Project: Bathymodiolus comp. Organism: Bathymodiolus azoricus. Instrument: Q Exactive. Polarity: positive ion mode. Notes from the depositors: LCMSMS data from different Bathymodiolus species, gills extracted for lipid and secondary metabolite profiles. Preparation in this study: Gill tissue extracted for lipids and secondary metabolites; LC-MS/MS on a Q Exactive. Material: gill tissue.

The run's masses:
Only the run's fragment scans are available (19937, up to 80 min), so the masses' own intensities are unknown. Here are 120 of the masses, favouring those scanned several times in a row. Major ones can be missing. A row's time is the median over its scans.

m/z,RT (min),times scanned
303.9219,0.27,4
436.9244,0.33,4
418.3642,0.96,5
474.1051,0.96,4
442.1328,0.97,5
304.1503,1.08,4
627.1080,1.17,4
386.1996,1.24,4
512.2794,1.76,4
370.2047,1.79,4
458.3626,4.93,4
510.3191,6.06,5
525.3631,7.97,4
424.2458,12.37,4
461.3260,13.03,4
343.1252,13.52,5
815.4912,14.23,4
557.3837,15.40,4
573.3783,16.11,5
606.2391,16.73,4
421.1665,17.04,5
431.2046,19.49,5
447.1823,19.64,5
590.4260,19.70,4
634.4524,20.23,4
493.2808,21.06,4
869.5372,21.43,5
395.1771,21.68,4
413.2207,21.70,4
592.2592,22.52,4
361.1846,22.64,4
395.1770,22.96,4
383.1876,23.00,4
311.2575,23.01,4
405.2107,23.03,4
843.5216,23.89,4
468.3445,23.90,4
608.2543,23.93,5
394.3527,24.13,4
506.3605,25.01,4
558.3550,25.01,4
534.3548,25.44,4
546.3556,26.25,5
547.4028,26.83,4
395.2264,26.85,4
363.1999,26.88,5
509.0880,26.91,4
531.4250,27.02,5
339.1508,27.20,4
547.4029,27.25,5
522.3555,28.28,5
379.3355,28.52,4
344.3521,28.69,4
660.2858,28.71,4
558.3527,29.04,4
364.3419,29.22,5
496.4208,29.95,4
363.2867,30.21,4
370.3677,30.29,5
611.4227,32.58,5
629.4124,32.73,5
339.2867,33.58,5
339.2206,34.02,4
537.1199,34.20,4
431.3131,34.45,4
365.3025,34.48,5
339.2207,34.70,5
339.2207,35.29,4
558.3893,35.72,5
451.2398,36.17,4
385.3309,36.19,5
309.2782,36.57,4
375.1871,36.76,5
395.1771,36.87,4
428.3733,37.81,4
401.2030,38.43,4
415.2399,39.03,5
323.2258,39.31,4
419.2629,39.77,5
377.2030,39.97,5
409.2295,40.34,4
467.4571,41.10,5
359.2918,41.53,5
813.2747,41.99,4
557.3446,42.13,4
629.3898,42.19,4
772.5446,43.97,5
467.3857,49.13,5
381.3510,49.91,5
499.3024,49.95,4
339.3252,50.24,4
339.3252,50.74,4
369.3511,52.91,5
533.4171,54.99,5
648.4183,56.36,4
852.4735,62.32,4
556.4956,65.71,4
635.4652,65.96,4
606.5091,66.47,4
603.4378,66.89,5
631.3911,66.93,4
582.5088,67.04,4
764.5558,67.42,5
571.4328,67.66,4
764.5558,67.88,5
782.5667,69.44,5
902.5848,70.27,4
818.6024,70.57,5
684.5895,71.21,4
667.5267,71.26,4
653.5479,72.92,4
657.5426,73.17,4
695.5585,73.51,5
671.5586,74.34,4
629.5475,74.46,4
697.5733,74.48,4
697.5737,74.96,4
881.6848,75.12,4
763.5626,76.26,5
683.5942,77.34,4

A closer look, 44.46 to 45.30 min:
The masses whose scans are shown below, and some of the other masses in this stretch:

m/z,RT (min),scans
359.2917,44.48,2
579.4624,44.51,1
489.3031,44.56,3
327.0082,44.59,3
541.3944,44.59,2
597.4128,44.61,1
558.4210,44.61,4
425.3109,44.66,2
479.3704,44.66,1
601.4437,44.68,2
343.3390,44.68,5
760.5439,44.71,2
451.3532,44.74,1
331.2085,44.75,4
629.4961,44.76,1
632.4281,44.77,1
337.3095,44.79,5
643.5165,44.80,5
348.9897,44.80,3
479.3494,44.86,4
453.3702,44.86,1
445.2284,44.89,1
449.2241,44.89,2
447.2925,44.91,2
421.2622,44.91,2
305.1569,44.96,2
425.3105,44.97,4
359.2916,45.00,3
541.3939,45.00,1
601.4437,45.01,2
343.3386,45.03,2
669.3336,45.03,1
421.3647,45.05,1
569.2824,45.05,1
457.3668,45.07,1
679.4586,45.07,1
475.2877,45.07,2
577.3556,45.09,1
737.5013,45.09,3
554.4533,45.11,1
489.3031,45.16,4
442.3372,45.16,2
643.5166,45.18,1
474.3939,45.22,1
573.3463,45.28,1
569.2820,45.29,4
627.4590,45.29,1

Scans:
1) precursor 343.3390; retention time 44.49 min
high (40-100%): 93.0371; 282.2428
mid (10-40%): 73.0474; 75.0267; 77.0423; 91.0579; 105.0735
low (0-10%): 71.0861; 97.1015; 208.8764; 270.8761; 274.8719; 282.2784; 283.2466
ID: Small ions: 97.1015 C7H13+, 71.0861 C5H11+.

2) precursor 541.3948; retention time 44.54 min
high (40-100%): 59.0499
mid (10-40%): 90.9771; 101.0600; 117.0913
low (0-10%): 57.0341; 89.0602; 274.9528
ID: [M+H]+ of C27H56O10; best candidate, uncertain: PPG (9), CC(O)COC(C)COC(C)COC(C)COC(C)COC(C)COC(C)COC(C)COC(C)CO. Estimated probability 0.62. Class: Organooxygen compounds.
Possible structures for C27H56O10 [M+H]+ (probability): 0.62 PPG (9), CC(O)COC(C)COC(C)COC(C)COC(C)COC(C)COC(C)COC(C)COC(C)CO; 0.38 not listed
Peaks: m/z 57.0341 C3H5O+; m/z 59.0499 C3H7O+; m/z 89.0602 C4H9O2+; m/z 101.0600 C5H9O2+; m/z 117.0913 C6H13O2+

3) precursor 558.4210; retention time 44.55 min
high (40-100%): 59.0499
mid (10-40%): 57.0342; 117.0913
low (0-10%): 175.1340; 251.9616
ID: [M+NH4]+ of C27H56O10; best candidate, uncertain: PPG (9), CC(O)COC(C)COC(C)COC(C)COC(C)COC(C)COC(C)COC(C)COC(C)CO. Estimated probability 0.57. Class: Organooxygen compounds.
Possible structures for C27H56O10 [M+NH4]+ (probability): 0.57 PPG (9), CC(O)COC(C)COC(C)COC(C)COC(C)COC(C)COC(C)COC(C)COC(C)CO; 0.43 not listed
Peaks: m/z 57.0342 C3H5O+; m/z 59.0499 C3H7O+; m/z 117.0913 C6H13O2+; m/z 175.1340 C9H19O3+

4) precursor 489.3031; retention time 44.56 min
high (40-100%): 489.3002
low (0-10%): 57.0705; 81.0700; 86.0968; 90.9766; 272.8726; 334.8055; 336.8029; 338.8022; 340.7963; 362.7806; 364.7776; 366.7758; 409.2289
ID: Small ions: 86.0968 C5H12N+, 81.0700 C6H9+, 57.0705 C4H9+.

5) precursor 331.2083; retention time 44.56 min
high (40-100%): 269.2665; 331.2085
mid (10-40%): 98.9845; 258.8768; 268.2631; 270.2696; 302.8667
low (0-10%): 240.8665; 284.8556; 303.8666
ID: Tentative composition C15H32NaO6+. Another ion of the same compound would help confirm this. Some main peaks are unassigned, so the spectrum may be mixed.

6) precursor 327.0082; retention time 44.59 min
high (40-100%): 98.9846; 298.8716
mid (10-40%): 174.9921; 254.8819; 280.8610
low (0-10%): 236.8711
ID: Tentative composition C9H19Cl3O4P+.

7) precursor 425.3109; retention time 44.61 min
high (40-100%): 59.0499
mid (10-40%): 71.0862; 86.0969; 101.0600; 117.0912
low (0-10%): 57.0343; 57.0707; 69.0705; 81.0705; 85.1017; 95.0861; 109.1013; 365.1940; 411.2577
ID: Small ions: 117.0912 C6H13O2+, 101.0600 C5H9O2+, 95.0861 C7H11+, 86.0969 C5H12N+, 85.1017 C6H13+, 81.0705 C6H9+, 71.0862 C5H11+, 69.0705 C5H9+, 59.0499 C3H7O+.

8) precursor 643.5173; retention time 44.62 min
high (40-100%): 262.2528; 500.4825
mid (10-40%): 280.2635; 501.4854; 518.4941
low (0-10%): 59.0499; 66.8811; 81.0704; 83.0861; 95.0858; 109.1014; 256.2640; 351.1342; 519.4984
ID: [M+H]+ of C36H71N2O5P; a weak lead is CCCCCCCCCC=CCCC=CC(O)C(COP(=O)(O)CCN)NC(=O)CCCCCCCCCCCCCCC or something close to it. Estimated probability 0.52. Class: Sphingolipids.
Possible structures for C36H71N2O5P [M+H]+ (probability): 0.38 CCCCCCCCCC=CCCC=CC(O)C(COP(=O)(O)CCN)NC(=O)CCCCCCCCCCCCCCC; 0.62 not listed
Peaks: m/z 59.0499 C3H7O+; m/z 81.0704 C6H9+; m/z 83.0861 C6H11+; m/z 95.0858 C7H11+; m/z 109.1014 C8H13+; m/z 256.2640 C16H34NO+; m/z 262.2528 C18H32N+; m/z 280.2635 C18H34NO+; m/z 500.4825 C34H62NO+; m/z 518.4941 C34H64NO2+ loss of C2H8NO3P

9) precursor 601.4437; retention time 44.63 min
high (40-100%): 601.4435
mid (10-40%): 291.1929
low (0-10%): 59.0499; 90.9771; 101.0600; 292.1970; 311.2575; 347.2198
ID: Tentative composition C35H62NaO6+.
Peaks: m/z 59.0499 C3H7O+; m/z 101.0600 C5H9O2+; m/z 291.1929 C16H28NaO3+; m/z 311.2575 C17H36NaO3+; m/z 347.2198 C19H32NaO4+; m/z 601.4435 C35H62NaO6+ (precursor)

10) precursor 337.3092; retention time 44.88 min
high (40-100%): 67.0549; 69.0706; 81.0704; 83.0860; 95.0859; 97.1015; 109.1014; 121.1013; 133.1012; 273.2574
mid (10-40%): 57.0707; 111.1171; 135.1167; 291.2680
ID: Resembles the [M+H]+ spectrum of FA 18:2 ethyl ester (m/z 309.2788); the precursor differs by +C2H4. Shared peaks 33, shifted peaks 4. Formula C22H40O2, [M+H]+. Most simply C2H4 more (chain two carbons longer, or two methyls), position undetermined. The link is tentative.
Peaks: m/z 81.0704 C6H9+; m/z 83.0860 C6H11+; m/z 95.0859 C7H11+; m/z 97.1015 C7H13+; m/z 109.1014 C8H13+; m/z 111.1171 C8H15+; m/z 121.1013 C9H13+; m/z 133.1012 C10H13+; m/z 135.1167 C10H15+; m/z 273.2574 C20H33+; m/z 291.2680 C20H35O+ loss of C2H6O

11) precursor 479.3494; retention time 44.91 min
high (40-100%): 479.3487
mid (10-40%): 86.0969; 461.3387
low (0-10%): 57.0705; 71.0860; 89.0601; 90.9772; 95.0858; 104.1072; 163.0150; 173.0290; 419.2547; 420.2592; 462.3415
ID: Small ions: 104.1072 C5H14NO+, 95.0858 C7H11+, 89.0601 C4H9O2+, 86.0969 C5H12N+, 71.0860 C5H11+, 57.0705 C4H9+. Candidate ion formulas, none certain: C27H47N2O5+, score 0.21.

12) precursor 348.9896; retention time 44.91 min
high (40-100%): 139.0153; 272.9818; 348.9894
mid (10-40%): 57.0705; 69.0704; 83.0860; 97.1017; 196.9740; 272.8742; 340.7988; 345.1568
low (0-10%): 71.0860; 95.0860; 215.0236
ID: The ion is C9H18Cl3NaO4P+.

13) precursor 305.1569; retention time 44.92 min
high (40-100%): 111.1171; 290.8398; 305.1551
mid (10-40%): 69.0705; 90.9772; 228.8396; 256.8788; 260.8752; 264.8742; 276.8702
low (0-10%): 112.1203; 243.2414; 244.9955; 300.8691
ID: Small ions: 111.1171 C8H15+, 69.0705 C5H9+.

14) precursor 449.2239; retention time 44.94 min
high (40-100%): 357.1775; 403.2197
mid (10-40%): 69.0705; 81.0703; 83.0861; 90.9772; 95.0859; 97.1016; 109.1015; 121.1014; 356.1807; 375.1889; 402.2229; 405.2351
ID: Tentative composition C18H33N4O9+. This spectrum alone may not be enough to confirm it. Estimated probability 0.61.
Peaks: m/z 69.0705 C5H9+; m/z 81.0703 C6H9+; m/z 83.0861 C6H11+; m/z 95.0859 C7H11+; m/z 97.1016 C7H13+; m/z 109.1015 C8H13+; m/z 121.1014 C9H13+; m/z 357.1775 C15H25N4O6+ loss of C3H8O3; m/z 375.1889 C15H27N4O7+ loss of C3H6O2; m/z 403.2197 C17H31N4O7+ loss of CH2O2; m/z 405.2351 C17H33N4O7+ loss of CO2

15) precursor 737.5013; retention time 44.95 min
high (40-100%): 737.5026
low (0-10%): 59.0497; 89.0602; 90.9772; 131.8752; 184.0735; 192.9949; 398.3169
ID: Small ions: 89.0602 C4H9O2+, 59.0497 C3H7O+.

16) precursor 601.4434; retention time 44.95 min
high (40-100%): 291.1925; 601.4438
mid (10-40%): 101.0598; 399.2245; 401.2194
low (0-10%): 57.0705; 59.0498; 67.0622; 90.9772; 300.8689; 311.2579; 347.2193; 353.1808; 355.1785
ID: Tentative composition C35H62NaO6+. This scan alone may not settle the call.

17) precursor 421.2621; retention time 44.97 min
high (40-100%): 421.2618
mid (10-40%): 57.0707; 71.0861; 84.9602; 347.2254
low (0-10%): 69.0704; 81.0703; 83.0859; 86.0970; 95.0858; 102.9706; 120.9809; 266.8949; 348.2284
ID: Small ions: 95.0858 C7H11+, 86.0970 C5H12N+, 83.0859 C6H11+, 81.0703 C6H9+, 71.0861 C5H11+, 69.0704 C5H9+.

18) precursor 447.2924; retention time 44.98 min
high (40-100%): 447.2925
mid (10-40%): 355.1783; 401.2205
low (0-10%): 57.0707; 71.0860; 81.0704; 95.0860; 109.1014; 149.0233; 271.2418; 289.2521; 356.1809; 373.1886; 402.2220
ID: The ion is C21H44NaO8+. Another ion of the same compound would help confirm this.

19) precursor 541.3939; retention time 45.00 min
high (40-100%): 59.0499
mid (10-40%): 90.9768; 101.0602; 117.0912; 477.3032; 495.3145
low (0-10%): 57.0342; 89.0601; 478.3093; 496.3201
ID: [M+H]+ of C27H56O10; best candidate, uncertain: PPG (9), CC(O)COC(C)COC(C)COC(C)COC(C)COC(C)COC(C)COC(C)COC(C)CO. Estimated probability 0.60. Class: Organooxygen compounds.
Possible structures for C27H56O10 [M+H]+ (probability): 0.60 PPG (9), CC(O)COC(C)COC(C)COC(C)COC(C)COC(C)COC(C)COC(C)COC(C)CO; 0.40 not listed
Peaks: m/z 57.0342 C3H5O+; m/z 59.0499 C3H7O+; m/z 89.0601 C4H9O2+; m/z 101.0602 C5H9O2+; m/z 117.0912 C6H13O2+

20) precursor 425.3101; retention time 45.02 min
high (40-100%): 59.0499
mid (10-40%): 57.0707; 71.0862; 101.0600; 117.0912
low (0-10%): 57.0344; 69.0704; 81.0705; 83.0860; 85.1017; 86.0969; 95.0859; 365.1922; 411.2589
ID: Likely PPG (7), CC(O)COC(C)COC(C)COC(C)COC(C)COC(C)COC(C)CO or a close isomer (C21H44O8, [M+H]+). Estimated probability 0.88. Class: Organooxygen compounds.
Possible structures for C21H44O8 [M+H]+ (probability): 0.26 PPG (7), CC(O)COC(C)COC(C)COC(C)COC(C)COC(C)COC(C)CO; 0.06 CC(O)COCC(C)OCC(C)OCC(C)OCC(C)OCC(C)OCC(C)O; 0.68 not listed
Peaks: m/z 57.0344 C3H5O+; m/z 57.0707 C4H9+; m/z 59.0499 C3H7O+; m/z 69.0704 C5H9+; m/z 71.0862 C5H11+; m/z 81.0705 C6H9+; m/z 83.0860 C6H11+; m/z 85.1017 C6H13+; m/z 95.0859 C7H11+; m/z 101.0600 C5H9O2+; m/z 117.0912 C6H13O2+

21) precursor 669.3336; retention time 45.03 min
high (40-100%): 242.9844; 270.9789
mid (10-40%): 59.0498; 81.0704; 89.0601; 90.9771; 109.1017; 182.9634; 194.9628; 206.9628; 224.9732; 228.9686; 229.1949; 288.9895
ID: Small ions: 109.1017 C8H13+, 89.0601 C4H9O2+, 81.0704 C6H9+, 59.0498 C3H7O+.

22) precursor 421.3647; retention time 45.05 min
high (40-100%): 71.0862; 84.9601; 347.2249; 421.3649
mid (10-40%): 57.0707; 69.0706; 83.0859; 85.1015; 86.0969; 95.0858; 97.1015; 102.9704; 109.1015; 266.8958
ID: Small ions: 109.1015 C8H13+, 97.1015 C7H13+, 95.0858 C7H11+, 86.0969 C5H12N+, 85.1015 C6H13+, 83.0859 C6H11+, 71.0862 C5H11+, 69.0706 C5H9+.

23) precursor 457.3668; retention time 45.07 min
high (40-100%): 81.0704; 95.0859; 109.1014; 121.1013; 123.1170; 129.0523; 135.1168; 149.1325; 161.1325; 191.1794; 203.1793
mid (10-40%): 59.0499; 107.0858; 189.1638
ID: Ion C30H49O3+, likely [M+H]+ of C30H48O3; structure open. Estimated probability 0.97. Class: Prenol lipids.
Possible structures for C30H48O3 [M+H]+ (probability): 0.13 Oleanolic acid, CC1(C)CCC2(C(=O)O)CCC3(C)C(=CCC4C5(C)CCC(O)C(C)(C)C5CCC43C)C2C1; 0.06 Dulcioic acid, CC1C(C(=O)O)CCC2(C)CCC3(C)C(=CCC4C5(C)CCC(O)C(C)(C)C5CCC43C)C12; 0.06 Oleanolic Acid (Caryophyllin), CC1(C)CC(C(=O)O)C2CCC3(C)C(=CCC4C5(C)CCC(O)C(C)(C)C5CCC43C)C2C1; 0.05 Katonic acid, CC1(C(=O)O)CCC2(C)CCC3(C)C(=CCC4C5(C)CCC(O)C(C)(C)C5CCC43C)C2C1; 0.05 Ursolic acid (Malol), CC1CC(C(=O)O)C2CCC3(C)C(=CCC4C5(C)CCC(O)C(C)(C)C5CCC43C)C2C1C; 0.65 not listed
Peaks: m/z 59.0499 C3H7O+; m/z 81.0704 C6H9+; m/z 95.0859 C7H11+; m/z 107.0858 C8H11+; m/z 109.1014 C8H13+; m/z 121.1013 C9H13+; m/z 123.1170 C9H15+; m/z 135.1168 C10H15+; m/z 149.1325 C11H17+; m/z 161.1325 C12H17+; m/z 189.1638 C14H21+; m/z 191.1794 C14H23+; m/z 203.1793 C15H23+

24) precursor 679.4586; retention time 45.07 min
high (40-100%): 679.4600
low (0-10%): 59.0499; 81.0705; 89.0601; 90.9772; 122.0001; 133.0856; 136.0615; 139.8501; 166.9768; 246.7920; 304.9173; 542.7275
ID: Tentative composition C33H68NaO12+. Another ion of the same compound would help confirm this.

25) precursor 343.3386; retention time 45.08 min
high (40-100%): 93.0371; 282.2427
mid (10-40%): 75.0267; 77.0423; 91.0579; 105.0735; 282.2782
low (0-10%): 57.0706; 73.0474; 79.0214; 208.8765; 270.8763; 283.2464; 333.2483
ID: Small ions: 57.0706 C4H9+.

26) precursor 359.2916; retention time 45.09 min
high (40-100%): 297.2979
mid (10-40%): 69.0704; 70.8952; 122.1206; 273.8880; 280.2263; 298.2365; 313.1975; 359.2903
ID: The ion is C22H40NaO2+. Another ion of the same compound would help confirm this.

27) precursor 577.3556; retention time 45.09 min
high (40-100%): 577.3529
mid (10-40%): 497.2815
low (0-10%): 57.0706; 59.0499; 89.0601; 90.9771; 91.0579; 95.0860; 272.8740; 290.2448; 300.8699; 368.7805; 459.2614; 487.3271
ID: Small ions: 95.0860 C7H11+, 89.0601 C4H9O2+, 59.0499 C3H7O+, 57.0706 C4H9+.

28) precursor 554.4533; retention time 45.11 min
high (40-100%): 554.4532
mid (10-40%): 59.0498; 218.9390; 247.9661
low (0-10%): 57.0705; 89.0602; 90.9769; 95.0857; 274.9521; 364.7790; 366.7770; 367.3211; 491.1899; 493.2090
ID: Small ions: 95.0857 C7H11+, 89.0602 C4H9O2+, 59.0498 C3H7O+, 57.0705 C4H9+.

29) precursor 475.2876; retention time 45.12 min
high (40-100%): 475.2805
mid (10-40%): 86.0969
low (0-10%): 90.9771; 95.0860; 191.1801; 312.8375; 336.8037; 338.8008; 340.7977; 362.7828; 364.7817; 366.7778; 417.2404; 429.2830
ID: Neutral losses: CH2O2 to 429.2830. Small ions: 95.0860 C7H11+, 86.0969 C5H12N+.

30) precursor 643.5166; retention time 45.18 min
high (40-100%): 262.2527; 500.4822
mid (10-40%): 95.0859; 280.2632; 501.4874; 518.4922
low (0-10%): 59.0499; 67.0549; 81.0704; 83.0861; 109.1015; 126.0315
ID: [M+H]+ of C36H71N2O5P; a weak lead is CCCCCCCCCC=CCCC=CC(O)C(COP(=O)(O)CCN)NC(=O)CCCCCCCCCCCCCCC or something close to it. Estimated probability 0.52. Class: Sphingolipids.
Possible structures for C36H71N2O5P [M+H]+ (probability): 0.38 CCCCCCCCCC=CCCC=CC(O)C(COP(=O)(O)CCN)NC(=O)CCCCCCCCCCCCCCC; 0.62 not listed
Peaks: m/z 59.0499 C3H7O+; m/z 67.0549 C5H7+; m/z 81.0704 C6H9+; m/z 83.0861 C6H11+; m/z 95.0859 C7H11+; m/z 109.1015 C8H13+; m/z 126.0315 C2H9NO3P+; m/z 262.2527 C18H32N+; m/z 280.2632 C18H34NO+; m/z 500.4822 C34H62NO+

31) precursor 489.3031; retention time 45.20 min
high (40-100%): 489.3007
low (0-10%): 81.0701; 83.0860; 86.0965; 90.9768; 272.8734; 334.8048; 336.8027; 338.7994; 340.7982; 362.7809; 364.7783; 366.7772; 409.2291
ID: Small ions: 86.0965 C5H12N+, 83.0860 C6H11+, 81.0701 C6H9+.

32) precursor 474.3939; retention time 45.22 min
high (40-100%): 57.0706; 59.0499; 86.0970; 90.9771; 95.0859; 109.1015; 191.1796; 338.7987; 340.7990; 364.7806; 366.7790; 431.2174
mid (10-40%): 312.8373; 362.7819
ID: The ion is C30H52NO3+. Estimated probability 0.99.
Peaks: m/z 57.0706 C4H9+; m/z 59.0499 C3H7O+; m/z 95.0859 C7H11+; m/z 109.1015 C8H13+; m/z 191.1796 C14H23+

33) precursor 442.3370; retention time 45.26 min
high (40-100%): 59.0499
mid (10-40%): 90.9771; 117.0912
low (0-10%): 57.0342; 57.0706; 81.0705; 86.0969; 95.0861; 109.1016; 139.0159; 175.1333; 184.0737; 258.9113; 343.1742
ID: Likely PPG (7), CC(O)COC(C)COC(C)COC(C)COC(C)COC(C)COC(C)CO or a close isomer (C21H44O8, [M+NH4]+). Estimated probability 0.90. Class: Organooxygen compounds.
Possible structures for C21H44O8 [M+NH4]+ (probability): 0.33 PPG (7), CC(O)COC(C)COC(C)COC(C)COC(C)COC(C)COC(C)CO; 0.06 CC(O)COCC(C)OCC(C)OCC(C)OCC(C)OCC(C)OCC(C)O; 0.61 not listed
Peaks: m/z 57.0342 C3H5O+; m/z 57.0706 C4H9+; m/z 59.0499 C3H7O+; m/z 81.0705 C6H9+; m/z 95.0861 C7H11+; m/z 109.1016 C8H13+; m/z 117.0912 C6H13O2+; m/z 175.1333 C9H19O3+

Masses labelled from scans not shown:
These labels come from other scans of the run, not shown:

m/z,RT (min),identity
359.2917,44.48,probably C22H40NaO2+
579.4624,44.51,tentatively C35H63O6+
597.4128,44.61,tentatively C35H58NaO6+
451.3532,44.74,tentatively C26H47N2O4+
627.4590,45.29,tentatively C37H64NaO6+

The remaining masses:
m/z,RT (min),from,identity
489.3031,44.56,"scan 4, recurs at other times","unknown (perhaps background, or a peak's tail)"
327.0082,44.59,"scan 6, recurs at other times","tentatively C9H19Cl3O4P+ (perhaps background, or a peak's tail)"
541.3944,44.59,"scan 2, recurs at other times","tentatively PPG (9), C27H56O10 [M+H]+, usually a lab contaminant (perhaps background, or a peak's tail)"
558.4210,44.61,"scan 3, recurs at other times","tentatively PPG (9), C27H56O10 [M+NH4]+, usually a lab contaminant (perhaps background, or a peak's tail)"
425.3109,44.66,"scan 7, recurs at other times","unknown (perhaps background, or a peak's tail)"
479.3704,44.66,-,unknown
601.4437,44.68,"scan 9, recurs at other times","tentatively C35H62NaO6+ (perhaps background, or a peak's tail)"
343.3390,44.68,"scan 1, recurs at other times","unknown (perhaps background, or a peak's tail)"
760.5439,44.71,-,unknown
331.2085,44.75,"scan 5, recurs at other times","tentatively C15H32NaO6+ (the spectrum may be mixed) (perhaps background, or a peak's tail)"
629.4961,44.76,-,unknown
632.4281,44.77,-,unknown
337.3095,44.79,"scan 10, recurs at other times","probably C22H40O2 [M+H]+ (perhaps background, or a peak's tail)"
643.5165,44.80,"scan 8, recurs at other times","tentatively CCCCCCCCCC=CCCC=CC(O)C(COP(=O)(O)CCN)NC(=O)CCCCCCCCCCCCCCC or an isomer, C36H71N2O5P [M+H]+ (perhaps background, or a peak's tail)"
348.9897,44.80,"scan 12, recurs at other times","probably C9H18Cl3NaO4P+ (perhaps background, or a peak's tail)"
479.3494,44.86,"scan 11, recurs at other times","unknown (perhaps background, or a peak's tail)"
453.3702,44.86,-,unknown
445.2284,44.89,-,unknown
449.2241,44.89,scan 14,tentatively C18H33N4O9+
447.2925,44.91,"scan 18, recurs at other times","probably C21H44NaO8+ (perhaps background, or a peak's tail)"
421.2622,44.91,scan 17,unknown
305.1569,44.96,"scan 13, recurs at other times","unknown (perhaps background, or a peak's tail)"
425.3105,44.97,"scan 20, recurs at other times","likely PPG (7) or an isomer, C21H44O8 [M+H]+, usually a lab contaminant (perhaps background, or a peak's tail)"
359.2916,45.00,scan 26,probably C22H40NaO2+
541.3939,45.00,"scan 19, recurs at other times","tentatively PPG (9), C27H56O10 [M+H]+, usually a lab contaminant (perhaps background, or a peak's tail)"
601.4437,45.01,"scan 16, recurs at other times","tentatively C35H62NaO6+ (perhaps background, or a peak's tail)"
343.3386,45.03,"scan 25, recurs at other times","unknown (perhaps background, or a peak's tail)"
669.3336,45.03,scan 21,unknown
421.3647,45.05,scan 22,unknown
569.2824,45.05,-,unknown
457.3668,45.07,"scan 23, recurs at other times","probably C30H48O3 [M+H]+ (perhaps background, or a peak's tail)"
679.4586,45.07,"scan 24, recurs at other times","tentatively C33H68NaO12+ (perhaps background, or a peak's tail)"
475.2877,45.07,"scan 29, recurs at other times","unknown (perhaps background, or a peak's tail)"
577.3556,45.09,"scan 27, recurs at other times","unknown (perhaps background, or a peak's tail)"
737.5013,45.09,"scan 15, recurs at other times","unknown (perhaps background, or a peak's tail)"
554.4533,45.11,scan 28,unknown
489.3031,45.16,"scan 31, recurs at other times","unknown (perhaps background, or a peak's tail)"
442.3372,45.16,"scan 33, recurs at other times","likely PPG (7) or an isomer, C21H44O8 [M+NH4]+, usually a lab contaminant (perhaps background, or a peak's tail)"
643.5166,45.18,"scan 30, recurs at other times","tentatively CCCCCCCCCC=CCCC=CC(O)C(COP(=O)(O)CCN)NC(=O)CCCCCCCCCCCCCCC or an isomer, C36H71N2O5P [M+H]+ (perhaps background, or a peak's tail)"
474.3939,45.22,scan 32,C30H52NO3+
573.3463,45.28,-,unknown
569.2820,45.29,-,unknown